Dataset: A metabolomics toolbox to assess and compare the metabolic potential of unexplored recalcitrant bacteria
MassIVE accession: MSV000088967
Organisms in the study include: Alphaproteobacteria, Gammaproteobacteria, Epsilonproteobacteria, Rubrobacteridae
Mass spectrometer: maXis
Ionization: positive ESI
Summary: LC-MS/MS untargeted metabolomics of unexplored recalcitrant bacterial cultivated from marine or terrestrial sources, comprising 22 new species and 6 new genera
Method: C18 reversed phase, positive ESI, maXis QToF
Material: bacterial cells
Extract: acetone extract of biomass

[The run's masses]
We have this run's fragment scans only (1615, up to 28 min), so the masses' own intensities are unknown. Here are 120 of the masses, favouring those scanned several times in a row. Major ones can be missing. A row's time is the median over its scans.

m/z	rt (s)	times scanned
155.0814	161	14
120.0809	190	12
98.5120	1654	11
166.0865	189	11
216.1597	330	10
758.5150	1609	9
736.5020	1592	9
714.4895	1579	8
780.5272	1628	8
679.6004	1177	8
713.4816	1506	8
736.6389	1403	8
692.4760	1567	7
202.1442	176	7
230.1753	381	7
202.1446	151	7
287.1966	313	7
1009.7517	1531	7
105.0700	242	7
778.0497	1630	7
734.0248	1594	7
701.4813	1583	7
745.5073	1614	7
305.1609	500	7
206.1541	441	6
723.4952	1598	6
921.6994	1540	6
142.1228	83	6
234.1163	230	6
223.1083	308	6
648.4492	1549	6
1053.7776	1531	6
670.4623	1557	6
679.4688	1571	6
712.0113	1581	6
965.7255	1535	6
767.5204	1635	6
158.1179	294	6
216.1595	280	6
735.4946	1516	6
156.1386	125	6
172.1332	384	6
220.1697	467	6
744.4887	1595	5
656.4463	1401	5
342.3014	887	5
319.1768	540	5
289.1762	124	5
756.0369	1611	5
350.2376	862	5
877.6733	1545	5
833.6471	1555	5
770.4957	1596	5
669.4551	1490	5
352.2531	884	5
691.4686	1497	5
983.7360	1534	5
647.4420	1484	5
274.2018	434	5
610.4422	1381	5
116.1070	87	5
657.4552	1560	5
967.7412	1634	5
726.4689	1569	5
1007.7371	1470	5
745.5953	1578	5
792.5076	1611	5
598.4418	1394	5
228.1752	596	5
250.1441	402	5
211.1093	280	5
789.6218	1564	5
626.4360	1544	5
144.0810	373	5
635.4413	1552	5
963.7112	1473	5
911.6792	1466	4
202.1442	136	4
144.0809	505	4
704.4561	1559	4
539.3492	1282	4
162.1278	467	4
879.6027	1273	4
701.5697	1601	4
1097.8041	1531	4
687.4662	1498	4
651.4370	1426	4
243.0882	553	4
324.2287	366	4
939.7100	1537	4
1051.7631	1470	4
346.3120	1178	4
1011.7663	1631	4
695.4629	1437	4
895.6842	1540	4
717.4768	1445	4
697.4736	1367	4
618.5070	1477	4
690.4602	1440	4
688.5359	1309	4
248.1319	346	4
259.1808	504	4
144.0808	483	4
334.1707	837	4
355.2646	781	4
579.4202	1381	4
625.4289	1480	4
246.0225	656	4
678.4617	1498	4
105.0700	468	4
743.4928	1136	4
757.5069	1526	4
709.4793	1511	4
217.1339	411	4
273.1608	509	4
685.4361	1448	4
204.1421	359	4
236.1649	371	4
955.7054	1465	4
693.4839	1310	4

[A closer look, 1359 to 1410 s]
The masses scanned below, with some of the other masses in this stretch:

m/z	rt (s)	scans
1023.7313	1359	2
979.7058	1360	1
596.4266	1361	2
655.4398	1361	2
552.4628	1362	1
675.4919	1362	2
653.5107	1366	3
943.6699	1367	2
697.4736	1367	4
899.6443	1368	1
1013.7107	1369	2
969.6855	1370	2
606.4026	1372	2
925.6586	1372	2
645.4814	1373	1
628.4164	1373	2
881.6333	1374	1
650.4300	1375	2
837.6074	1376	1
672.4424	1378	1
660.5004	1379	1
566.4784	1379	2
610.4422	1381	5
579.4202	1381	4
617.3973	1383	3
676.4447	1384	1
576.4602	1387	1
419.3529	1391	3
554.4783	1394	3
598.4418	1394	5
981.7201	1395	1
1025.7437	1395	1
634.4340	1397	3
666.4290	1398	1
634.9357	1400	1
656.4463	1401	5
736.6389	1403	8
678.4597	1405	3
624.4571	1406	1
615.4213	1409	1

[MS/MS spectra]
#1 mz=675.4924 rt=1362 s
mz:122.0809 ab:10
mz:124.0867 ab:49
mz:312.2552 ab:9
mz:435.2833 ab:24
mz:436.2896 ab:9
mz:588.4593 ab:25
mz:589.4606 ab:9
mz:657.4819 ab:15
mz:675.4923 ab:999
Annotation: Tentatively CC(C)CCCCCCCC=CCCC(=O)OC(CCCCCCCCCCCC(C)C)CC(=O)NCC(=O)NC(CO)C(=O)O or a related isomer (C37H68N2O7, [M+Na]+). A better scan would help confirm this.
Peak assignments:
675.4923: C37H68N2NaO7+ (precursor)
657.4819: C37H66N2NaO6+ loss of H2O
312.2552: C18H34NO3+
122.0809: C4H12NO3+
Chance of each structure for C37H68N2O7 [M+Na]+:
32% CC(C)CCCCCCCC=CCCC(=O)OC(CCCCCCCCCCCC(C)C)CC(=O)NCC(=O)NC(CO)C(=O)O
11% CCCCCC=CCCCCCCCC(=O)OC(CCCCCCCC)CCCCCCCC(=O)NCC(=O)NC(CO)C(=O)O
57% none of these

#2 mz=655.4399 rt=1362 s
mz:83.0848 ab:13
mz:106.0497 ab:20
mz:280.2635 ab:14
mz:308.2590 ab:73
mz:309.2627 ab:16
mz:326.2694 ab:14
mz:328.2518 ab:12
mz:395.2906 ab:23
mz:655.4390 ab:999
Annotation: Small ions: 106.0497 C3H8NO3+, 83.0848 C6H11+.

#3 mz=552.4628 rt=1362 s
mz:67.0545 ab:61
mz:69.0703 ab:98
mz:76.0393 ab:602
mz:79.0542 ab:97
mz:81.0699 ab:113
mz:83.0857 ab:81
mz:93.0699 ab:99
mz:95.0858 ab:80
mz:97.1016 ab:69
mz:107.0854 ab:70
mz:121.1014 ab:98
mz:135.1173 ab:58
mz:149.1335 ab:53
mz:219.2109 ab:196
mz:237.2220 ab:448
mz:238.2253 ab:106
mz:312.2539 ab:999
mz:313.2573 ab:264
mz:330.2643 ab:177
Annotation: Tentatively CC(C)CCCCCCCC=CCCC(=O)OC(CCCCCCCCCCC(C)C)CC(=O)NCC(=O)O or a related isomer (C33H61NO5, [M+H]+). Class: Carboxylic acids and derivatives.
Peak assignments:
330.2643: C18H36NO4+
312.2539: C18H34NO3+
237.2220: C16H29O+
219.2109: C16H27+
149.1335: C11H17+
135.1173: C10H15+
121.1014: C9H13+
107.0854: C8H11+
97.1016: C7H13+
95.0858: C7H11+
93.0699: C7H9+
83.0857: C6H11+
81.0699: C6H9+
79.0542: C6H7+
76.0393: C2H6NO2+
69.0703: C5H9+
67.0545: C5H7+
Chance of each structure for C33H61NO5 [M+H]+:
18% CC(C)CCCCCCCC=CCCC(=O)OC(CCCCCCCCCCC(C)C)CC(=O)NCC(=O)O
9% 2-[8-[(Z)-pentadec-9-enoyl]oxyhexadecanoylamino]acetic acid, CCCCCC=CCCCCCCCC(=O)OC(CCCCCCCC)CCCCCCC(=O)NCC(=O)O
73% none of these

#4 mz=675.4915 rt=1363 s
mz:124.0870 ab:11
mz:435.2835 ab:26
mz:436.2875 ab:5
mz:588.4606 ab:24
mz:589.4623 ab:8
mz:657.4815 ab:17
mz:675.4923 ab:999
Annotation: Tentatively CC(C)CCCCCCCC=CCCC(=O)OC(CCCCCCCCCCCC(C)C)CC(=O)NCC(=O)NC(CO)C(=O)O or a related isomer (C37H68N2O7, [M+Na]+). Class: Carboxylic acids and derivatives.
Peak assignments:
675.4923: C37H68N2NaO7+ (precursor)
657.4815: C37H66N2NaO6+ loss of H2O
Chance of each structure for C37H68N2O7 [M+Na]+:
38% CC(C)CCCCCCCC=CCCC(=O)OC(CCCCCCCCCCCC(C)C)CC(=O)NCC(=O)NC(CO)C(=O)O
13% CCCCCC=CCCCCCCCC(=O)OC(CCCCCCCC)CCCCCCCC(=O)NCC(=O)NC(CO)C(=O)O
3% CCCCCC=CCCCCCCCC(=O)OC(CCCCCCC)CCCCCCCCC(=O)NCC(=O)NC(CO)C(=O)O (in silico)
46% none of these

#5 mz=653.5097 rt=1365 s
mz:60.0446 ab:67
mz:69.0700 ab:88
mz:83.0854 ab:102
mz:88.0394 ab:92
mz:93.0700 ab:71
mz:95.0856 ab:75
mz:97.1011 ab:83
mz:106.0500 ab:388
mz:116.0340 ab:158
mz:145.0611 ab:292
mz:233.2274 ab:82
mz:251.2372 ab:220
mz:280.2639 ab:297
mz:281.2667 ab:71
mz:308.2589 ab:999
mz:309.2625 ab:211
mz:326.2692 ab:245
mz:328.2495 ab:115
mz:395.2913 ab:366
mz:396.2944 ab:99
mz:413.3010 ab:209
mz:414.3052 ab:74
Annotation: Comes out with scan 1, and together they fit one molecule, C37H68N2O7, as [M+Na]+ there and [M+H]+ here. So this ion is probably C37H69N2O7+.
Peak assignments:
413.3010: C22H41N2O5+
395.2913: C22H39N2O4+
328.2495: C18H34NO4+
326.2692: C19H36NO3+
308.2589: C19H34NO2+
280.2639: C18H34NO+
251.2372: C17H31O+
233.2274: C17H29+
145.0611: C5H9N2O3+
116.0340: C4H6NO3+
106.0500: C3H8NO3+
97.1011: C7H13+
95.0856: C7H11+
93.0700: C7H9+
88.0394: C3H6NO2+
83.0854: C6H11+
69.0700: C5H9+
60.0446: C2H6NO+
Chance of each structure for C37H68N2O7 [M+H]+:
19% CC(C)CCCCCCCC=CCCC(=O)OC(CCCCCCCCCCCC(C)C)CC(=O)NCC(=O)NC(CO)C(=O)O
14% CCCCCC=CCCCCCCCC(=O)OC(CCCCCCCC)CCCCCCCC(=O)NCC(=O)NC(CO)C(=O)O
3% CCC(C)CCCCCCCCCCC(CC(=O)NCC(=O)NC(CO)C(=O)O)OC(=O)CCC=CCCCCCCCC(C)C (in silico)
64% none of these

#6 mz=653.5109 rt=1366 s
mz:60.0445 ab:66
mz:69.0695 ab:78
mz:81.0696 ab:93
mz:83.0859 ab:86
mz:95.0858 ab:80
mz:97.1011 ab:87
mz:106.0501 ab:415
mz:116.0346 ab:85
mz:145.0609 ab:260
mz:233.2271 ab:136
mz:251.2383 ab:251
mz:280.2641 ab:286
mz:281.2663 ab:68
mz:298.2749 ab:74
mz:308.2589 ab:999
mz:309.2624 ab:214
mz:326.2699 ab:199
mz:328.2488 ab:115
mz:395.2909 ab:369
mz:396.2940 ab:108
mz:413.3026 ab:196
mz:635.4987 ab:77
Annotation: Elutes with scan 1, and together they fit one molecule, C37H68N2O7, as [M+Na]+ there and [M+H]+ here. The ion is then C37H69N2O7+.
Peak assignments:
635.4987: C37H67N2O6+ loss of H2O
413.3026: C22H41N2O5+
395.2909: C22H39N2O4+
328.2488: C18H34NO4+
326.2699: C19H36NO3+
308.2589: C19H34NO2+
298.2749: C18H36NO2+
280.2641: C18H34NO+
251.2383: C17H31O+
233.2271: C17H29+
145.0609: C5H9N2O3+
116.0346: C4H6NO3+
106.0501: C3H8NO3+
97.1011: C7H13+
95.0858: C7H11+
83.0859: C6H11+
81.0696: C6H9+
69.0695: C5H9+
60.0445: C2H6NO+
Chance of each structure for C37H68N2O7 [M+H]+:
19% CC(C)CCCCCCCC=CCCC(=O)OC(CCCCCCCCCCCC(C)C)CC(=O)NCC(=O)NC(CO)C(=O)O
14% CCCCCC=CCCCCCCCC(=O)OC(CCCCCCCC)CCCCCCCC(=O)NCC(=O)NC(CO)C(=O)O
3% CCC(C)CCCCCCCCCCC(CC(=O)NCC(=O)NC(CO)C(=O)O)OC(=O)CCC=CCCCCCCCC(C)C (in silico)
64% none of these

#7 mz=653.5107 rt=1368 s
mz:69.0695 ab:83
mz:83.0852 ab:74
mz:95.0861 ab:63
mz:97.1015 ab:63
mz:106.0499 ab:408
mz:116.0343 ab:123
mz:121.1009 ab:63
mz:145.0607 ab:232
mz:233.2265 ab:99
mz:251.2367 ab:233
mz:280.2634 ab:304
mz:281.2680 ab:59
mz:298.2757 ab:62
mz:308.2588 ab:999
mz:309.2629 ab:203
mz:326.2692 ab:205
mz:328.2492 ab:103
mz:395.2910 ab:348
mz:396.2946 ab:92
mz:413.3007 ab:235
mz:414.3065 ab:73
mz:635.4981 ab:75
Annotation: Comes out with scan 1, and the two masses fit one molecule, C37H68N2O7, as [M+Na]+ there and [M+H]+ here. So this ion is probably C37H69N2O7+.
Peak assignments:
635.4981: C37H67N2O6+ loss of H2O
413.3007: C22H41N2O5+
395.2910: C22H39N2O4+
328.2492: C18H34NO4+
326.2692: C19H36NO3+
308.2588: C19H34NO2+
298.2757: C18H36NO2+
280.2634: C18H34NO+
251.2367: C17H31O+
233.2265: C17H29+
145.0607: C5H9N2O3+
121.1009: C9H13+
116.0343: C4H6NO3+
106.0499: C3H8NO3+
97.1015: C7H13+
95.0861: C7H11+
83.0852: C6H11+
69.0695: C5H9+
Chance of each structure for C37H68N2O7 [M+H]+:
19% CC(C)CCCCCCCC=CCCC(=O)OC(CCCCCCCCCCCC(C)C)CC(=O)NCC(=O)NC(CO)C(=O)O
14% CCCCCC=CCCCCCCCC(=O)OC(CCCCCCCC)CCCCCCCC(=O)NCC(=O)NC(CO)C(=O)O
3% CCC(C)CCCCCCCCCCC(CC(=O)NCC(=O)NC(CO)C(=O)O)OC(=O)CCC=CCCCCCCCC(C)C (in silico)
64% none of these

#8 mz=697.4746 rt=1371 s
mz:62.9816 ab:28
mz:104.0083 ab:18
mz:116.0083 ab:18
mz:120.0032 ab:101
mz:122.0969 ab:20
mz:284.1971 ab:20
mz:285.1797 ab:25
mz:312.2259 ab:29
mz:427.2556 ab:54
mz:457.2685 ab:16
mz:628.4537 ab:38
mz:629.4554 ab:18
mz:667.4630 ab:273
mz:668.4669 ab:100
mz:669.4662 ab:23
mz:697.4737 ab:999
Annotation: Neutral losses: CH2O to 667.4630. Small ions: 122.0969 C8H12N+.

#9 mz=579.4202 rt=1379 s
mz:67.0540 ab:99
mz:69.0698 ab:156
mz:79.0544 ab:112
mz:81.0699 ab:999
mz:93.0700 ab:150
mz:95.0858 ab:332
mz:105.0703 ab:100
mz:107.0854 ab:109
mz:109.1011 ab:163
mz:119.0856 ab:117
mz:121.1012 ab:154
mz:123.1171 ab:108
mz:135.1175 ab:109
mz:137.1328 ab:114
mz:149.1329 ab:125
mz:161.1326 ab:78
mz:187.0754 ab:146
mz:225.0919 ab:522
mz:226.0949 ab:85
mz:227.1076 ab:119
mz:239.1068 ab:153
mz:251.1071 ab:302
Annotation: Ion formula probably C41H55O2+.
Peak assignments:
251.1071: C17H15O2+
239.1068: C16H15O2+
227.1076: C15H15O2+
225.0919: C15H13O2+
187.0754: C12H11O2+
161.1326: C12H17+
149.1329: C11H17+
137.1328: C10H17+
135.1175: C10H15+
123.1171: C9H15+
121.1012: C9H13+
119.0856: C9H11+
109.1011: C8H13+
107.0854: C8H11+
105.0703: C8H9+
95.0858: C7H11+
93.0700: C7H9+
81.0699: C6H9+
79.0544: C6H7+
69.0698: C5H9+
67.0540: C5H7+

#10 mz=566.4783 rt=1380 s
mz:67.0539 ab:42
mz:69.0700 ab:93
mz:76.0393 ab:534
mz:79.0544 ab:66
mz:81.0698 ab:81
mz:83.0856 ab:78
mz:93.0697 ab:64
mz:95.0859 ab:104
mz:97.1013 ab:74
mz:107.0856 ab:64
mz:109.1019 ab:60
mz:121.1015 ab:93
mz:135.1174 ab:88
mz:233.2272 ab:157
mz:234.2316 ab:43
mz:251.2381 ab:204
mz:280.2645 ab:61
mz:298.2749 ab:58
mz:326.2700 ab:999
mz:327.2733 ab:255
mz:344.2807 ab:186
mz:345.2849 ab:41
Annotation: Likely formula C34H63NO5 ([M+H]+, ion C34H64NO5+). Class: Carboxylic acids and derivatives.
Peak assignments:
344.2807: C19H38NO4+
326.2700: C19H36NO3+
298.2749: C18H36NO2+
280.2645: C18H34NO+
251.2381: C17H31O+
233.2272: C17H29+
135.1174: C10H15+
121.1015: C9H13+
109.1019: C8H13+
107.0856: C8H11+
97.1013: C7H13+
95.0859: C7H11+
93.0697: C7H9+
83.0856: C6H11+
81.0698: C6H9+
79.0544: C6H7+
76.0393: C2H6NO2+
69.0700: C5H9+
67.0539: C5H7+
Chance of each structure for C34H63NO5 [M+H]+:
19% CC(C)CCCCCCCC=CCCC(=O)OC(CCCCCCCCCCCC(C)C)CC(=O)NCC(=O)O
6% CCCCCC=CCCCCCCCC(=O)OC(CCCCCCCC)CCCCCCCC(=O)NCC(=O)O
75% none of these

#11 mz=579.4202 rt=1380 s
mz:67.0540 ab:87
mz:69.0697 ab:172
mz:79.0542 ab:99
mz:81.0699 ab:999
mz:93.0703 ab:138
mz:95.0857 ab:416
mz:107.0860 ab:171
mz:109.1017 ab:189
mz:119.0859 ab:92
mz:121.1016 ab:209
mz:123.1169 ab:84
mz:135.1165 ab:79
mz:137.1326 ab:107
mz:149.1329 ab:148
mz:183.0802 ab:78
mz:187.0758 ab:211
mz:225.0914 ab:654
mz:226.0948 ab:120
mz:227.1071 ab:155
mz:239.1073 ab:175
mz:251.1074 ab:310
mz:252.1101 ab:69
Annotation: Ion formula probably C41H55O2+.
Peak assignments:
251.1074: C17H15O2+
239.1073: C16H15O2+
227.1071: C15H15O2+
225.0914: C15H13O2+
187.0758: C12H11O2+
183.0802: C13H11O+
149.1329: C11H17+
137.1326: C10H17+
135.1165: C10H15+
123.1169: C9H15+
121.1016: C9H13+
119.0859: C9H11+
109.1017: C8H13+
107.0860: C8H11+
95.0857: C7H11+
93.0703: C7H9+
81.0699: C6H9+
79.0542: C6H7+
69.0697: C5H9+
67.0540: C5H7+

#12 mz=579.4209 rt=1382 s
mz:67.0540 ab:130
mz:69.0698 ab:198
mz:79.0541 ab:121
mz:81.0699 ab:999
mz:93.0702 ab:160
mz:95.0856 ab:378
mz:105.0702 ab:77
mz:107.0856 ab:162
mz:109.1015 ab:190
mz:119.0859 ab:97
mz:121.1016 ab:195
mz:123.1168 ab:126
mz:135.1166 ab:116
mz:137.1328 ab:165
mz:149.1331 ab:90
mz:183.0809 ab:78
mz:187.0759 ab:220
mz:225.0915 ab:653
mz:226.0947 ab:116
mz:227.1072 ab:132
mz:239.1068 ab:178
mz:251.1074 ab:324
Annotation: Ion formula probably C41H55O2+.
Peak assignments:
251.1074: C17H15O2+
239.1068: C16H15O2+
227.1072: C15H15O2+
225.0915: C15H13O2+
187.0759: C12H11O2+
183.0809: C13H11O+
149.1331: C11H17+
137.1328: C10H17+
135.1166: C10H15+
123.1168: C9H15+
121.1016: C9H13+
119.0859: C9H11+
109.1015: C8H13+
107.0856: C8H11+
105.0702: C8H9+
95.0856: C7H11+
93.0702: C7H9+
81.0699: C6H9+
79.0541: C6H7+
69.0698: C5H9+
67.0540: C5H7+

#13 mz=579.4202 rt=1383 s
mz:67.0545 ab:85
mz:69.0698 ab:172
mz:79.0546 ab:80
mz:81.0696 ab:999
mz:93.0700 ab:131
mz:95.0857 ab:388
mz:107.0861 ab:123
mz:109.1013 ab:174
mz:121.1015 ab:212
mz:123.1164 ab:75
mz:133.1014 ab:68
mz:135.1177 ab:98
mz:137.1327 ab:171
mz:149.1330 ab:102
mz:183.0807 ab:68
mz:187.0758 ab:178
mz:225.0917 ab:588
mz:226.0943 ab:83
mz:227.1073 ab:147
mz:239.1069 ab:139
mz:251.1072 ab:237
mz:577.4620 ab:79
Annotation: Ion formula probably C41H55O2+.
Peak assignments:
251.1072: C17H15O2+
239.1069: C16H15O2+
227.1073: C15H15O2+
225.0917: C15H13O2+
187.0758: C12H11O2+
183.0807: C13H11O+
149.1330: C11H17+
137.1327: C10H17+
135.1177: C10H15+
133.1014: C10H13+
123.1164: C9H15+
121.1015: C9H13+
109.1013: C8H13+
107.0861: C8H11+
95.0857: C7H11+
93.0700: C7H9+
81.0696: C6H9+
79.0546: C6H7+
69.0698: C5H9+
67.0545: C5H7+

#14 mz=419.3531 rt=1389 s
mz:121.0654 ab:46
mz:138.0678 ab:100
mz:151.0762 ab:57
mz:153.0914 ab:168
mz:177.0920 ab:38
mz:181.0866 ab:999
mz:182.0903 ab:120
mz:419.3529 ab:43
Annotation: Ion formula probably C27H47O3+.
Peak assignments:
419.3529: C27H47O3+ (precursor)
181.0866: C10H13O3+
153.0914: C9H13O2+
151.0762: C9H11O2+
121.0654: C8H9O+

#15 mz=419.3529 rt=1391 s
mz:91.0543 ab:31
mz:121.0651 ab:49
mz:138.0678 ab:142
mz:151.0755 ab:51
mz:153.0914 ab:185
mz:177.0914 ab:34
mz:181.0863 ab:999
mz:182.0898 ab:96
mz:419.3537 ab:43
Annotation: Ion formula probably C27H47O3+.
Peak assignments:
419.3537: C27H47O3+ (precursor)
181.0863: C10H13O3+
153.0914: C9H13O2+
151.0755: C9H11O2+
121.0651: C8H9O+

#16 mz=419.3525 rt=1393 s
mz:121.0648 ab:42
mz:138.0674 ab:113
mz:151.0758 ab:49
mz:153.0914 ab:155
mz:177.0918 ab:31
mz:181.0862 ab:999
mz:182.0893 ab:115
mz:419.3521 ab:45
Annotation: Ion formula probably C27H47O3+.
Peak assignments:
419.3521: C27H47O3+ (precursor)
181.0862: C10H13O3+
153.0914: C9H13O2+
151.0758: C9H11O2+
121.0648: C8H9O+

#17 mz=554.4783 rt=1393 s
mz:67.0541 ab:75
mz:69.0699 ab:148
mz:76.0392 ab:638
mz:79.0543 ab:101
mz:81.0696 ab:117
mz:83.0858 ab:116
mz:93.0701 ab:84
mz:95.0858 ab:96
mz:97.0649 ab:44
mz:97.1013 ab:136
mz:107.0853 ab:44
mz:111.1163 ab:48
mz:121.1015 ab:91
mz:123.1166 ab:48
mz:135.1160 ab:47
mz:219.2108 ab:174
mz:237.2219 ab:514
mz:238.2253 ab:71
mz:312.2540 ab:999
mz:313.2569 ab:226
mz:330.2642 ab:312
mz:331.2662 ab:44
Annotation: Likely formula C33H63NO5 ([M+H]+, ion C33H64NO5+). Class: Carboxylic acids and derivatives.
Peak assignments:
330.2642: C18H36NO4+
312.2540: C18H34NO3+
237.2219: C16H29O+
219.2108: C16H27+
135.1160: C10H15+
123.1166: C9H15+
121.1015: C9H13+
111.1163: C8H15+
107.0853: C8H11+
97.1013: C7H13+
97.0649: C6H9O+
95.0858: C7H11+
93.0701: C7H9+
83.0858: C6H11+
81.0696: C6H9+
79.0543: C6H7+
76.0392: C2H6NO2+
69.0699: C5H9+
67.0541: C5H7+
Chance of each structure for C33H63NO5 [M+H]+:
17% Topostin B-553, CCCCCCCCCCCCCC(CC(=O)NCC(=O)O)OC(=O)CCCCCCCCCCCC(C)C
14% CC(C)CCCCCCCCCCCC(=O)OC(CCCCCCCCCCC(C)C)CC(=O)NCC(=O)O
69% none of these

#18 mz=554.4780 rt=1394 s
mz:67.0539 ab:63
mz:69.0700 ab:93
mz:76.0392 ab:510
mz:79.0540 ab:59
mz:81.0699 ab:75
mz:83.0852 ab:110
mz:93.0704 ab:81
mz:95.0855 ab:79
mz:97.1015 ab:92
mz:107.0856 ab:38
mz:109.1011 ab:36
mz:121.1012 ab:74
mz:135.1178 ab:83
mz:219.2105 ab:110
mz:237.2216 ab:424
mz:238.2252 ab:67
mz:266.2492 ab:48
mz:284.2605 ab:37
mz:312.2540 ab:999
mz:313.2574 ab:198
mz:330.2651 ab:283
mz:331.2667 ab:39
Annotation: Likely formula C33H63NO5 ([M+H]+, ion C33H64NO5+). Class: Carboxylic acids and derivatives.
Peak assignments:
330.2651: C18H36NO4+
312.2540: C18H34NO3+
266.2492: C17H32NO+
237.2216: C16H29O+
219.2105: C16H27+
135.1178: C10H15+
121.1012: C9H13+
97.1015: C7H13+
95.0855: C7H11+
93.0704: C7H9+
83.0852: C6H11+
81.0699: C6H9+
79.0540: C6H7+
76.0392: C2H6NO2+
69.0700: C5H9+
67.0539: C5H7+
Chance of each structure for C33H63NO5 [M+H]+:
17% Topostin B-553, CCCCCCCCCCCCCC(CC(=O)NCC(=O)O)OC(=O)CCCCCCCCCCCC(C)C
14% CC(C)CCCCCCCCCCCC(=O)OC(CCCCCCCCCCC(C)C)CC(=O)NCC(=O)O
69% none of these

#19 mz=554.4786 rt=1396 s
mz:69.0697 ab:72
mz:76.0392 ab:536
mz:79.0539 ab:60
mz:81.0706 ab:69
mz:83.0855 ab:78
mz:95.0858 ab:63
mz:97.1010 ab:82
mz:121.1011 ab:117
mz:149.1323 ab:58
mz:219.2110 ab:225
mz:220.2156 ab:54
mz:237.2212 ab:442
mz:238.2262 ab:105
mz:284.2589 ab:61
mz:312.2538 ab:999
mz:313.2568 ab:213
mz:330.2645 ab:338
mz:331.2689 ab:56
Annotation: Likely formula C33H63NO5 ([M+H]+, ion C33H64NO5+). Class: Carboxylic acids and derivatives.
Peak assignments:
330.2645: C18H36NO4+
312.2538: C18H34NO3+
284.2589: C17H34NO2+
237.2212: C16H29O+
219.2110: C16H27+
149.1323: C11H17+
121.1011: C9H13+
97.1010: C7H13+
95.0858: C7H11+
83.0855: C6H11+
81.0706: C6H9+
79.0539: C6H7+
76.0392: C2H6NO2+
69.0697: C5H9+
Chance of each structure for C33H63NO5 [M+H]+:
17% Topostin B-553, CCCCCCCCCCCCCC(CC(=O)NCC(=O)O)OC(=O)CCCCCCCCCCCC(C)C
14% CC(C)CCCCCCCCCCCC(=O)OC(CCCCCCCCCCC(C)C)CC(=O)NCC(=O)O
69% none of these

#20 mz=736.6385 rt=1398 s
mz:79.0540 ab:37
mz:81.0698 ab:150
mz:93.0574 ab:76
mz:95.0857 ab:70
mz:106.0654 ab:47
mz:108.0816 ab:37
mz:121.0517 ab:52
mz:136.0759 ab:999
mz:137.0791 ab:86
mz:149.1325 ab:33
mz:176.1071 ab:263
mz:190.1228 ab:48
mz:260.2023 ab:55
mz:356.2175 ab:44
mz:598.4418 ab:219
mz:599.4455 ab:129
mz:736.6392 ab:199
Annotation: Small ions: 95.0857 C7H11+, 81.0698 C6H9+.

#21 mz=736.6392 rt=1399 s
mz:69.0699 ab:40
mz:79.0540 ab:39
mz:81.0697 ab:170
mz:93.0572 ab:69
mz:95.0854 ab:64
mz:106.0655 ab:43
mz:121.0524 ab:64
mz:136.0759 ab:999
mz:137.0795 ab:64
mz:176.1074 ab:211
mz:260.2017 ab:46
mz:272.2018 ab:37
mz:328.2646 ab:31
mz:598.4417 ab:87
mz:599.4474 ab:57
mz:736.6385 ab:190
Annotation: Small ions: 95.0854 C7H11+, 81.0697 C6H9+.

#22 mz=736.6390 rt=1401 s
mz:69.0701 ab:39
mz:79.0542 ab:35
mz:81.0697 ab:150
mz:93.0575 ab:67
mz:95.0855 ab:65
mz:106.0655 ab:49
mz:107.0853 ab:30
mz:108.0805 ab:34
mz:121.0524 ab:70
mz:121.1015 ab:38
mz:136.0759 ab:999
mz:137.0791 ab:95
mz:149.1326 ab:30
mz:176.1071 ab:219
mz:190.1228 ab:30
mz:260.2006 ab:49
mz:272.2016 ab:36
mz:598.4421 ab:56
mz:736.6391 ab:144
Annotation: Small ions: 95.0855 C7H11+, 81.0697 C6H9+.

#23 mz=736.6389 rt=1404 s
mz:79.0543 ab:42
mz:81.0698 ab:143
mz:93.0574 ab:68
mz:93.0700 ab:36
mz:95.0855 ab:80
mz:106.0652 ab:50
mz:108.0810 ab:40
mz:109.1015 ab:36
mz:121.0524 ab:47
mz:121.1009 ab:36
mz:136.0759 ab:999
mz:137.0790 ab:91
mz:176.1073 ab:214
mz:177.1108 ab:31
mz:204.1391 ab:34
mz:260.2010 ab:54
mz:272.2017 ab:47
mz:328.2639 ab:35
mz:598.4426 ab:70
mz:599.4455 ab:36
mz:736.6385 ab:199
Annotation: Small ions: 95.0855 C7H11+, 81.0698 C6H9+.

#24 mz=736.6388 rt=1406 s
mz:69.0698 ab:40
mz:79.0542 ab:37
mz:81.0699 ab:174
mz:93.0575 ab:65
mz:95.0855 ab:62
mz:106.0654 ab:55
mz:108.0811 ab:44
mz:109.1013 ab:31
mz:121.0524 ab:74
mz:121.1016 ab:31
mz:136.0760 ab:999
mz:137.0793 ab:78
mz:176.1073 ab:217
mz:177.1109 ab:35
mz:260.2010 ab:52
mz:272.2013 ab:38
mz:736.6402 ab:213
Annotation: Small ions: 106.0654 C7H8N+, 95.0855 C7H11+, 81.0699 C6H9+.

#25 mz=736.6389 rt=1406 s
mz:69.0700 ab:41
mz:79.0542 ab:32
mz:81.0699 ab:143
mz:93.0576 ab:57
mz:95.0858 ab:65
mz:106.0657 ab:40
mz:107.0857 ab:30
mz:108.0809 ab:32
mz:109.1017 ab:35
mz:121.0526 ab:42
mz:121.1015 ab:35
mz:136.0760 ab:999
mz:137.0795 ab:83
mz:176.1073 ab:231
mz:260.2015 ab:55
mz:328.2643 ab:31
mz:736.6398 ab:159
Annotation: Small ions: 95.0858 C7H11+, 81.0699 C6H9+.

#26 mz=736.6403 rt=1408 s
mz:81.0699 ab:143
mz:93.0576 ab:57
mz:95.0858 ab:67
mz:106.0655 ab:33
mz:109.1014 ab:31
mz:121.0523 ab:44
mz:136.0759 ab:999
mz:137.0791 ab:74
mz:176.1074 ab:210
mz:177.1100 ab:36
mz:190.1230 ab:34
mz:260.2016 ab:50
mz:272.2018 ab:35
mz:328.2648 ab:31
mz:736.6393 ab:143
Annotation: Small ions: 95.0858 C7H11+, 81.0699 C6H9+.

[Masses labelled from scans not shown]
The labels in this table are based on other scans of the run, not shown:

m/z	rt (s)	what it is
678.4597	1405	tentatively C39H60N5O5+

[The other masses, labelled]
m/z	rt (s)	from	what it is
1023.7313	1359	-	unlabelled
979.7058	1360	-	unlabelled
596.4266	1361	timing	probably [M+2Na-H]+ of the molecule that gives 552.4628 (C33H61NO5)
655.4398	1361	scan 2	unlabelled
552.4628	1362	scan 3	tentatively CC(C)CCCCCCCC=CCCC(=O)OC(CCCCCCCCCCC(C)C)CC(=O)NCC(=O)O or an isomer, C33H61NO5 [M+H]+
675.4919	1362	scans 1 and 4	tentatively CC(C)CCCCCCCC=CCCC(=O)OC(CCCCCCCCCCCC(C)C)CC(=O)NCC(=O)NC(CO)C(=O)O or an isomer, C37H68N2O7 [M+Na]+
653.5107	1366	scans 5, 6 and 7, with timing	probably [M+H]+ of the molecule that gives 675.4919 (C37H68N2O7)
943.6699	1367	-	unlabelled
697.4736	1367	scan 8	unlabelled
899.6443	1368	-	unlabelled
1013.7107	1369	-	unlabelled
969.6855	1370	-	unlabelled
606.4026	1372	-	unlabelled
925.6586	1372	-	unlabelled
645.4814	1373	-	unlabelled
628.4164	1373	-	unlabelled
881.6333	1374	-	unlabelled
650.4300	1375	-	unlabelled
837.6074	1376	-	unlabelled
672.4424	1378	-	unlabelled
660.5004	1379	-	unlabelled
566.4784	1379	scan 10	probably C34H63NO5 [M+H]+
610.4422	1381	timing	probably [M+2Na-H]+ of the molecule that gives 566.4784 (C34H63NO5)
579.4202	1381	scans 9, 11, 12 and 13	tentatively C41H55O2+
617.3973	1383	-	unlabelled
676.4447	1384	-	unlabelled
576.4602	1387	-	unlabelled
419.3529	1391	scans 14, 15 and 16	tentatively C27H47O3+
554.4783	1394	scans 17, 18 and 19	probably C33H63NO5 [M+H]+
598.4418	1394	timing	probably [M+2Na-H]+ of the molecule that gives 554.4783 (C33H63NO5)
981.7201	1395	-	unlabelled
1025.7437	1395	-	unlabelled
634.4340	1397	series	probably a PEG-type polymer or detergent, in a series with steps of C2H4O
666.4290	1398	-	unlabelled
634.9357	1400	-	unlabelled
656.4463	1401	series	probably a PEG-type polymer or detergent, in a series with steps of C2H4O
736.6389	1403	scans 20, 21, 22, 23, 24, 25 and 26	unlabelled
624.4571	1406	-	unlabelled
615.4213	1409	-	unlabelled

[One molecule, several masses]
- At 1362 s, 2 masses probably come from one molecule, tentatively CC(C)CCCCCCCC=CCCC(=O)OC(CCCCCCCCCCC(C)C)CC(=O)NCC(=O)O or an isomer (C33H61NO5): 552.4628 [M+H]+ and 596.4266 [M+2Na-H]+.
- At 1362 s, 2 masses probably come from one molecule, tentatively CC(C)CCCCCCCC=CCCC(=O)OC(CCCCCCCCCCCC(C)C)CC(=O)NCC(=O)NC(CO)C(=O)O or an isomer (C37H68N2O7): 675.4919 [M+Na]+ and 653.5107 [M+H]+.
- At 1379 s, 2 masses probably come from one molecule, C34H63NO5: 566.4784 [M+H]+ and 610.4422 [M+2Na-H]+.
- At 1394 s, 2 masses probably come from one molecule, C33H63NO5: 554.4783 [M+H]+ and 598.4418 [M+2Na-H]+.